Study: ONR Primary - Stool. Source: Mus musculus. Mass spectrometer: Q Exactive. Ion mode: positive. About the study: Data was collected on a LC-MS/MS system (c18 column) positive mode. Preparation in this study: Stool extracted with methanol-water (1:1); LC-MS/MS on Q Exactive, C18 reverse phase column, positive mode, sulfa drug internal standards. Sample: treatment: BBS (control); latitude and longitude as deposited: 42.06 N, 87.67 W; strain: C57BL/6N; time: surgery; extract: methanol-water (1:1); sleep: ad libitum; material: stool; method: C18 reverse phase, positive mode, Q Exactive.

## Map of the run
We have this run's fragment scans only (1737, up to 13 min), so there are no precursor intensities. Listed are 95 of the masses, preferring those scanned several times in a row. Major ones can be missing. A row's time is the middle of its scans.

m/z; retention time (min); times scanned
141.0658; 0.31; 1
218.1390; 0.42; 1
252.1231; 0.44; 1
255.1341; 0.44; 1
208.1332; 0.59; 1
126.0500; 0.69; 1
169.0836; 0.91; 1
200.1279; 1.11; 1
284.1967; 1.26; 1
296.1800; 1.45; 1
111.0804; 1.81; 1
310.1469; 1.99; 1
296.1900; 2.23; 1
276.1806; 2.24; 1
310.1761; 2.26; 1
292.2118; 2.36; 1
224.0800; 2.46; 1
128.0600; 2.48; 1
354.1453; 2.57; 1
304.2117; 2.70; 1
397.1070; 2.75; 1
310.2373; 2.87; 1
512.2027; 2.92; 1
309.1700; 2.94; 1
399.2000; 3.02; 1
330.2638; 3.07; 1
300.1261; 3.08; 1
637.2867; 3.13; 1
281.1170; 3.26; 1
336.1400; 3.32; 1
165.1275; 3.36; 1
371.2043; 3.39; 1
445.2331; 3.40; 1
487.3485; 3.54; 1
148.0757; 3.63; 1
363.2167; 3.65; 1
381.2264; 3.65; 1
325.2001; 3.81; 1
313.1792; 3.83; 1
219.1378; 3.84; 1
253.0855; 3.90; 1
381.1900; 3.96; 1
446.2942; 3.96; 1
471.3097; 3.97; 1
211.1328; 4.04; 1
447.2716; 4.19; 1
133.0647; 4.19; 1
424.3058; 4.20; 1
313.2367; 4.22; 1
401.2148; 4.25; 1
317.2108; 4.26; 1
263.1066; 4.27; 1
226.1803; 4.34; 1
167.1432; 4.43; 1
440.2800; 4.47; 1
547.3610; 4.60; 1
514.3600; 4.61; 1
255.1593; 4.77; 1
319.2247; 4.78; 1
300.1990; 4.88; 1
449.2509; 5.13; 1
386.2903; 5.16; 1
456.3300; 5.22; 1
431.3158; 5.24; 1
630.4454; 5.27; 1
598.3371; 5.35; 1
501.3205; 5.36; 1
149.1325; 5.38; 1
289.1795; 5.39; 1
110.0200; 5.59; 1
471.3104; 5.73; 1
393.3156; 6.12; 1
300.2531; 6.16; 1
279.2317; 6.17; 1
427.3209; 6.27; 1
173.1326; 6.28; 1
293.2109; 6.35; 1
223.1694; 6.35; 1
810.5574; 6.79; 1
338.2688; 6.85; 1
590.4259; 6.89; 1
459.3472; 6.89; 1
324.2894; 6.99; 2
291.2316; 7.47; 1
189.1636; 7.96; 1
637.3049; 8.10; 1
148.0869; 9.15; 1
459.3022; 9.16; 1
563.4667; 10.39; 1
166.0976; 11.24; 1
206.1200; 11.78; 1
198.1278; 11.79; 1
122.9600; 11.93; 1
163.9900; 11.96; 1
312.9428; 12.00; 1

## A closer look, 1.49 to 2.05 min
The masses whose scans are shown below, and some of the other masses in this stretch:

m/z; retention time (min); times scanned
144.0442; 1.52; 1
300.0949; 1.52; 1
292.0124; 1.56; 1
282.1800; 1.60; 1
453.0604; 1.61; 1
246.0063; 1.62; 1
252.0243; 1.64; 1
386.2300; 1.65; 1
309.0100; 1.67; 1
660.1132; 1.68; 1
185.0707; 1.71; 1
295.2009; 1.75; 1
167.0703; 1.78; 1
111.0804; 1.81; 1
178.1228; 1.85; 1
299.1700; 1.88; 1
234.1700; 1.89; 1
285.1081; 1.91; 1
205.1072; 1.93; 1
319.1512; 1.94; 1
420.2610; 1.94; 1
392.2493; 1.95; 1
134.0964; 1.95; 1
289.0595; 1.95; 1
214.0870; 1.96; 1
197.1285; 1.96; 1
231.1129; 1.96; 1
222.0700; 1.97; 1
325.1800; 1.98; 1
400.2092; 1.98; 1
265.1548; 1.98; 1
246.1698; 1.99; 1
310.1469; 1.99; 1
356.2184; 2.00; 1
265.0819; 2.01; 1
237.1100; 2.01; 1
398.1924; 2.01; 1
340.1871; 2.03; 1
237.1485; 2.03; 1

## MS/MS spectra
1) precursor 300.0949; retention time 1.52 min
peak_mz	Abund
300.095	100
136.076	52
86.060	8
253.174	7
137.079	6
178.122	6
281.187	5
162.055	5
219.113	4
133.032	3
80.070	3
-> Small ions: 136.076 C8H10NO+, 86.060 C4H8NO+. Often a marker: 136.076 (tyrosine immonium); isomers are possible.

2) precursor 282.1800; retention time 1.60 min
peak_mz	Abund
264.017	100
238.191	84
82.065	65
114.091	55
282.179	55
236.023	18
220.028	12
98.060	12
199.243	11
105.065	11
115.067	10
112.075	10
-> Neutral losses: CO2 to 238.191. Small ions: 114.091 C6H12NO+, 98.060 C5H8NO+, 82.065 C5H8N+.

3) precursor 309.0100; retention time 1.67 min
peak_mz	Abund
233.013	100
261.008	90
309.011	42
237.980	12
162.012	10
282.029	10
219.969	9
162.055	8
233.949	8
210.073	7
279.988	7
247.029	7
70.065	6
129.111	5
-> Neutral losses: CH4S to 261.008. Small ions: 70.065 C4H8N+.

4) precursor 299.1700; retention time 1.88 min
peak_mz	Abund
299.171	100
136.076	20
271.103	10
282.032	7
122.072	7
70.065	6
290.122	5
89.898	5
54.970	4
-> Small ions: 136.076 C8H10NO+, 70.065 C4H8N+. Often a marker: 136.076 (tyrosine immonium), 70.065 (proline immonium); isomers are possible.

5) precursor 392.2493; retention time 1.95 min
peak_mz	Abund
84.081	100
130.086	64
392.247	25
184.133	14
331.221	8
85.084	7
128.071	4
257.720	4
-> Small ions: 130.086 C6H12NO2+, 84.081 C5H10N+. Often a marker: 84.081 (lysine or pipecolate immonium); isomers are possible.

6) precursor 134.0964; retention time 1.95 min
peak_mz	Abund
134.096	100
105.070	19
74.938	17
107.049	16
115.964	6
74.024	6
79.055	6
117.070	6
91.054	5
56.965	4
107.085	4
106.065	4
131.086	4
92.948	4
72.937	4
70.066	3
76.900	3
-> Ion formula C9H12N+; adduct and structure open. May be an in-source fragment.

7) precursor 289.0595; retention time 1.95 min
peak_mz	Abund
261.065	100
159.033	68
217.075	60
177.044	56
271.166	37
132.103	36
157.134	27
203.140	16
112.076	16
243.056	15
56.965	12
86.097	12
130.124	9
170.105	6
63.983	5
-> Ranked ion formulas (unconfirmed): C9H13N4O5S+, score 0.11. Neutral losses: CO to 261.065. Small ions: 112.076 C6H10NO+, 86.097 C5H12N+.

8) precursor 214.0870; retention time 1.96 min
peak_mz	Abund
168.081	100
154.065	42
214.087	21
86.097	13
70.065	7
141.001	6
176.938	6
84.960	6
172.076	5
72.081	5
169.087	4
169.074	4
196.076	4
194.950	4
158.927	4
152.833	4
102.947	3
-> Ion C13H12NO2+, likely [M+H]+ of C13H11NO2; structure open.
Assigned peaks:
- m/z 214.087 precursor
- m/z 172.076 C11H10NO+ loss of C2H2O
- m/z 168.081 C12H10N+ loss of CH2O2
- m/z 154.065 C11H8N+ loss of C2H4O2

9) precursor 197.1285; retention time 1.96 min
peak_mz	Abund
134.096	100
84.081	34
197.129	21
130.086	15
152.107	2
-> [M+H]+ of C10H16N2O2, probably alpha-Amino-1H-pyrrole-1-hexanoic acid, NC(CCCCn1cccc1)C(=O)O. Class: Carboxylic acids and derivatives.
Assigned peaks:
- m/z 197.129 precursor
- m/z 134.096 C9H12N+ loss of CH5NO2
- m/z 130.086 C6H12NO2+ from *CCCCC(N)C(=O)O
- m/z 84.081 C5H10N+ loss of C5H7NO2
Chance of each structure for C10H16N2O2 [M+H]+:
- alpha-Amino-1H-pyrrole-1-hexanoic acid, NC(CCCCn1cccc1)C(=O)O: 72%
- not listed: 28%

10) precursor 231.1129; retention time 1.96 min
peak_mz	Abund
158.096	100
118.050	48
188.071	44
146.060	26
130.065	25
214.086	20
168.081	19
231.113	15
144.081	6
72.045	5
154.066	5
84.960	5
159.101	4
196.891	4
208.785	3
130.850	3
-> [M+H]+ of C13H14N2O2, probably Tetrahydroharman-3-carboxylic acid, CC1NC(C(=O)O)Cc2c1[nH]c1ccccc21. Class: Harmala alkaloids.
Assigned peaks:
- m/z 231.113 precursor
- m/z 214.086 C13H12NO2+ loss of NH3
- m/z 188.071 C11H10NO2+ loss of C2H5N
- m/z 168.081 C12H10N+ loss of CH5NO2
- m/z 158.096 C11H12N+ loss of C2H3NO2
- m/z 154.066 C11H8N+ loss of C2H7NO2
- m/z 146.060 C9H8NO+ loss of C4H7NO
- m/z 144.081 C10H10N+ loss of C3H5NO2
- m/z 130.065 C9H8N+ indolylmethyl (quinolinium)
- m/z 72.045 C3H6NO+ loss of C10H9NO
Chance of each structure for C13H14N2O2 [M+H]+:
- Tetrahydroharman-3-carboxylic acid, CC1NC(C(=O)O)Cc2c1[nH]c1ccccc21: 86%
- not listed: 14%

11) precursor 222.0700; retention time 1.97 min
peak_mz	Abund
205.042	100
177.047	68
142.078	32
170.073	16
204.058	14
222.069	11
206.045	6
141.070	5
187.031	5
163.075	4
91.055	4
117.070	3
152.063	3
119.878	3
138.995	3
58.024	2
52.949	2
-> Ion C12H13ClNO+, likely [M+H]+ of C12H12ClNO; structure open.
Assigned peaks:
- m/z 222.069 precursor
- m/z 205.042 C12H10ClO+ loss of NH3
- m/z 204.058 C12H11ClN+ loss of H2O
- m/z 187.031 C12H8Cl+ loss of H2O + NH3
- m/z 177.047 C11H10Cl+ loss of CH3NO
- m/z 142.078 C11H10+•
- m/z 141.070 C11H9+ loss of CH4ClNO
Chance of each structure:
- Dehydronorketamine, NC1(c2ccccc2Cl)CCC=CC1=O as [M+H]+: 30%
- 2-amino-2-(2-chlorophenyl)cyclohex-3-en-1-one, NC1(c2ccccc2Cl)C=CCCC1=O as [M+H]+: 5%
- Hydroxynorketamine, NC1(c2ccccc2Cl)CCCC(O)C1=O as [M+H-H2O]+: 4%
- not listed: 61%

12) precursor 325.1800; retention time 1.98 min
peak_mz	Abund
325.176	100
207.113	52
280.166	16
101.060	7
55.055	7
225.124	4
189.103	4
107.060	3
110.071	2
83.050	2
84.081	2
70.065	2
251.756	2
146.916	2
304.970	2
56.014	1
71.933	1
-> Small ions: 107.060 C6H7N2+, 101.060 C5H9O2+, 55.055 C4H7+.

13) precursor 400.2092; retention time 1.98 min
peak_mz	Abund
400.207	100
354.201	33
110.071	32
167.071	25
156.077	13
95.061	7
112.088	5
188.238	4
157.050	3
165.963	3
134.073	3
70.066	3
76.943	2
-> Tentative composition C18H30N3O7+. A better scan would help confirm this.
Assigned peaks:
- m/z 400.207 precursor
- m/z 354.201 C17H28N3O5+ loss of CH2O2
- m/z 167.071 C9H11O3+
- m/z 157.050 C7H9O4+
- m/z 156.077 C6H10N3O2+
- m/z 112.088 C5H10N3+
- m/z 110.071 C5H8N3+
- m/z 95.061 C5H7N2+
- m/z 70.066 C4H8N+
Chance of each structure for C18H29N3O7 [M+H]+:
- O=C(CCCCCCCC(=O)OCC(O)CO)NC(Cc1cnc[nH]1)C(=O)O (in silico): 8%
- CCC(CO)(CO)COC(=O)CCCCC(=O)NC(Cc1cnc[nH]1)C(=O)O (in silico): 3%
- not listed: 89%

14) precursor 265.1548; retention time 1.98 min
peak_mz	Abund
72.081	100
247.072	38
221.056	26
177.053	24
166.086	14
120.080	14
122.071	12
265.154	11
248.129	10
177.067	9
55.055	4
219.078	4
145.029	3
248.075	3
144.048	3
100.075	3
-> Tentatively Valylphenylalanine, CC(C)C(N)C(=O)NC(Cc1ccccc1)C(=O)O or a related isomer (C14H20N2O3, [M+H]+).
Assigned peaks:
- m/z 265.154 precursor
- m/z 248.129 C14H18NO3+ loss of NH3
- m/z 177.067 C9H9N2O2+ loss of C5H12O
- m/z 166.086 C9H12NO2+ loss of C5H9NO
- m/z 120.080 C8H10N+ loss of C6H11NO3
- m/z 72.081 C4H10N+ loss of C10H11NO3
- m/z 55.055 C4H7+

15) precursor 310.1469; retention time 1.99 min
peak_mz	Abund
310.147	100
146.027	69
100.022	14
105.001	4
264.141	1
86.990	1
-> Tentative composition C16H24NO3S+. A better scan would help confirm this.
Assigned peaks:
- m/z 310.147 precursor
- m/z 146.027 C5H8NO2S+ loss of C11H16O
- m/z 105.001 C3H5O2S+
- m/z 100.022 C4H6NS+

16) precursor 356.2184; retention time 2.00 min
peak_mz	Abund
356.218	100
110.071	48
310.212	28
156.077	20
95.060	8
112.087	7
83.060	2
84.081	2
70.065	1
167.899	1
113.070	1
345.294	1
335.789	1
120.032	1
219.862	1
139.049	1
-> Ion C17H30N3O5+, likely [M+H]+ of C17H29N3O5; structure open.
Assigned peaks:
- m/z 356.218 precursor
- m/z 310.212 C16H28N3O3+ loss of CH2O2
- m/z 156.077 C6H10N3O2+
- m/z 112.087 C5H10N3+
- m/z 110.071 C5H8N3+
- m/z 95.060 C5H7N2+
- m/z 83.060 C4H7N2+

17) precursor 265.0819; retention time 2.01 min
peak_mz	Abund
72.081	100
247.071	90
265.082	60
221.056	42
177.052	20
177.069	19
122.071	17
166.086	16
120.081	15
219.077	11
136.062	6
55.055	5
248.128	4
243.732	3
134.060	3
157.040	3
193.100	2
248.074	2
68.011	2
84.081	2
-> Tentative composition C12H13N2O5+.
Assigned peaks:
- m/z 265.082 precursor
- m/z 247.071 C12H11N2O4+ loss of H2O
- m/z 221.056 C10H9N2O4+ loss of C2H4O
- m/z 219.077 C11H11N2O3+ loss of CH2O2
- m/z 166.086 C9H12NO2+ loss of C3HNO3
- m/z 120.081 C8H10N+ loss of C4H3NO5
- m/z 55.055 C4H7+

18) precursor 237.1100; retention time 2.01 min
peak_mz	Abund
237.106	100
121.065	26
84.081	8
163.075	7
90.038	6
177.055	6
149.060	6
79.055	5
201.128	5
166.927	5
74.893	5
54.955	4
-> Small ions: 84.081 C5H10N+, 79.055 C6H7+. Often a marker: 84.081 (lysine or pipecolate immonium); isomers are possible.

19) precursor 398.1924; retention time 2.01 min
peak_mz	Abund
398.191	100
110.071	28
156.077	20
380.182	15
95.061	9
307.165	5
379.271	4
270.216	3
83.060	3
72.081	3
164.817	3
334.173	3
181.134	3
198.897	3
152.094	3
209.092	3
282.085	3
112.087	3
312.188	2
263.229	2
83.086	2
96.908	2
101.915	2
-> Ion C18H28N3O7+, likely [M+H]+ of C18H27N3O7; structure open. A better scan would help confirm this.
Assigned peaks:
- m/z 398.191 precursor
- m/z 380.182 C18H26N3O6+ loss of H2O
- m/z 307.165 C16H23N2O4+ loss of C2H5NO3
- m/z 209.092 C10H13N2O3+ loss of C8H15NO4
- m/z 181.134 C10H17N2O+
- m/z 156.077 C6H10N3O2+
- m/z 112.087 C5H10N3+
- m/z 110.071 C5H8N3+
- m/z 95.061 C5H7N2+
- m/z 83.086 C6H11+
- m/z 83.060 C4H7N2+
- m/z 72.081 C4H10N+

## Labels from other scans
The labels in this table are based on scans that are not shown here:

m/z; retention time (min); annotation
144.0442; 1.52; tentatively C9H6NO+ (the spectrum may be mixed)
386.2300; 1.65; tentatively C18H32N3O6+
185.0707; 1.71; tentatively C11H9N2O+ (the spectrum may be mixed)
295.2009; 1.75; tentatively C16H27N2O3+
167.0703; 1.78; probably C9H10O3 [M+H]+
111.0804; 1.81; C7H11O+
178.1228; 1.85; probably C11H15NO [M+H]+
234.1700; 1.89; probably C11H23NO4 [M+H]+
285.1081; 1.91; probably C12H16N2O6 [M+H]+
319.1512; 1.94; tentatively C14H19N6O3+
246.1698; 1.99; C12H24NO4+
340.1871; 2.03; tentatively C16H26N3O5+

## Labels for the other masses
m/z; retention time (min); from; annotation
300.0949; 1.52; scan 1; unassigned
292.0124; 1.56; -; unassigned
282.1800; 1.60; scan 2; unassigned
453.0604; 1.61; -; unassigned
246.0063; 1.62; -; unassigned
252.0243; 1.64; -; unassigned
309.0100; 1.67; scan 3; unassigned
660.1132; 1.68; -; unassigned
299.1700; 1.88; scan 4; unassigned
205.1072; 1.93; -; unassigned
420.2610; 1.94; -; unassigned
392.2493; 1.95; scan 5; unassigned
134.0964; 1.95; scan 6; probably C9H12N+
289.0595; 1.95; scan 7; unassigned
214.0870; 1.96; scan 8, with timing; probably [M+H-NH3]+ of the molecule that gives 231.1129 (likely Tetrahydroharman-3-carboxylic acid)
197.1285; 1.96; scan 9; likely alpha-Amino-1H-pyrrole-1-hexanoic acid, C10H16N2O2 [M+H]+
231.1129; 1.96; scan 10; likely Tetrahydroharman-3-carboxylic acid, C13H14N2O2 [M+H]+
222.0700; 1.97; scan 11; probably C12H12ClNO [M+H]+
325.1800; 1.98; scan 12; unassigned
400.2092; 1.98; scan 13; tentatively C18H30N3O7+
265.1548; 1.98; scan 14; tentatively Valylphenylalanine or an isomer, C14H20N2O3 [M+H]+
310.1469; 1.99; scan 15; tentatively C16H24NO3S+
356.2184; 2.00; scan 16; probably C17H29N3O5 [M+H]+
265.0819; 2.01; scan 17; tentatively C12H13N2O5+
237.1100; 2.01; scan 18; unassigned
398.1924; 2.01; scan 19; probably C18H27N3O7 [M+H]+
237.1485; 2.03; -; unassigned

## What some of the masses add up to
- At 1.96 min, 2 masses probably come from one molecule, likely Tetrahydroharman-3-carboxylic acid (C13H14N2O2): 231.1129 [M+H]+ and 214.0870 [M+H-NH3]+.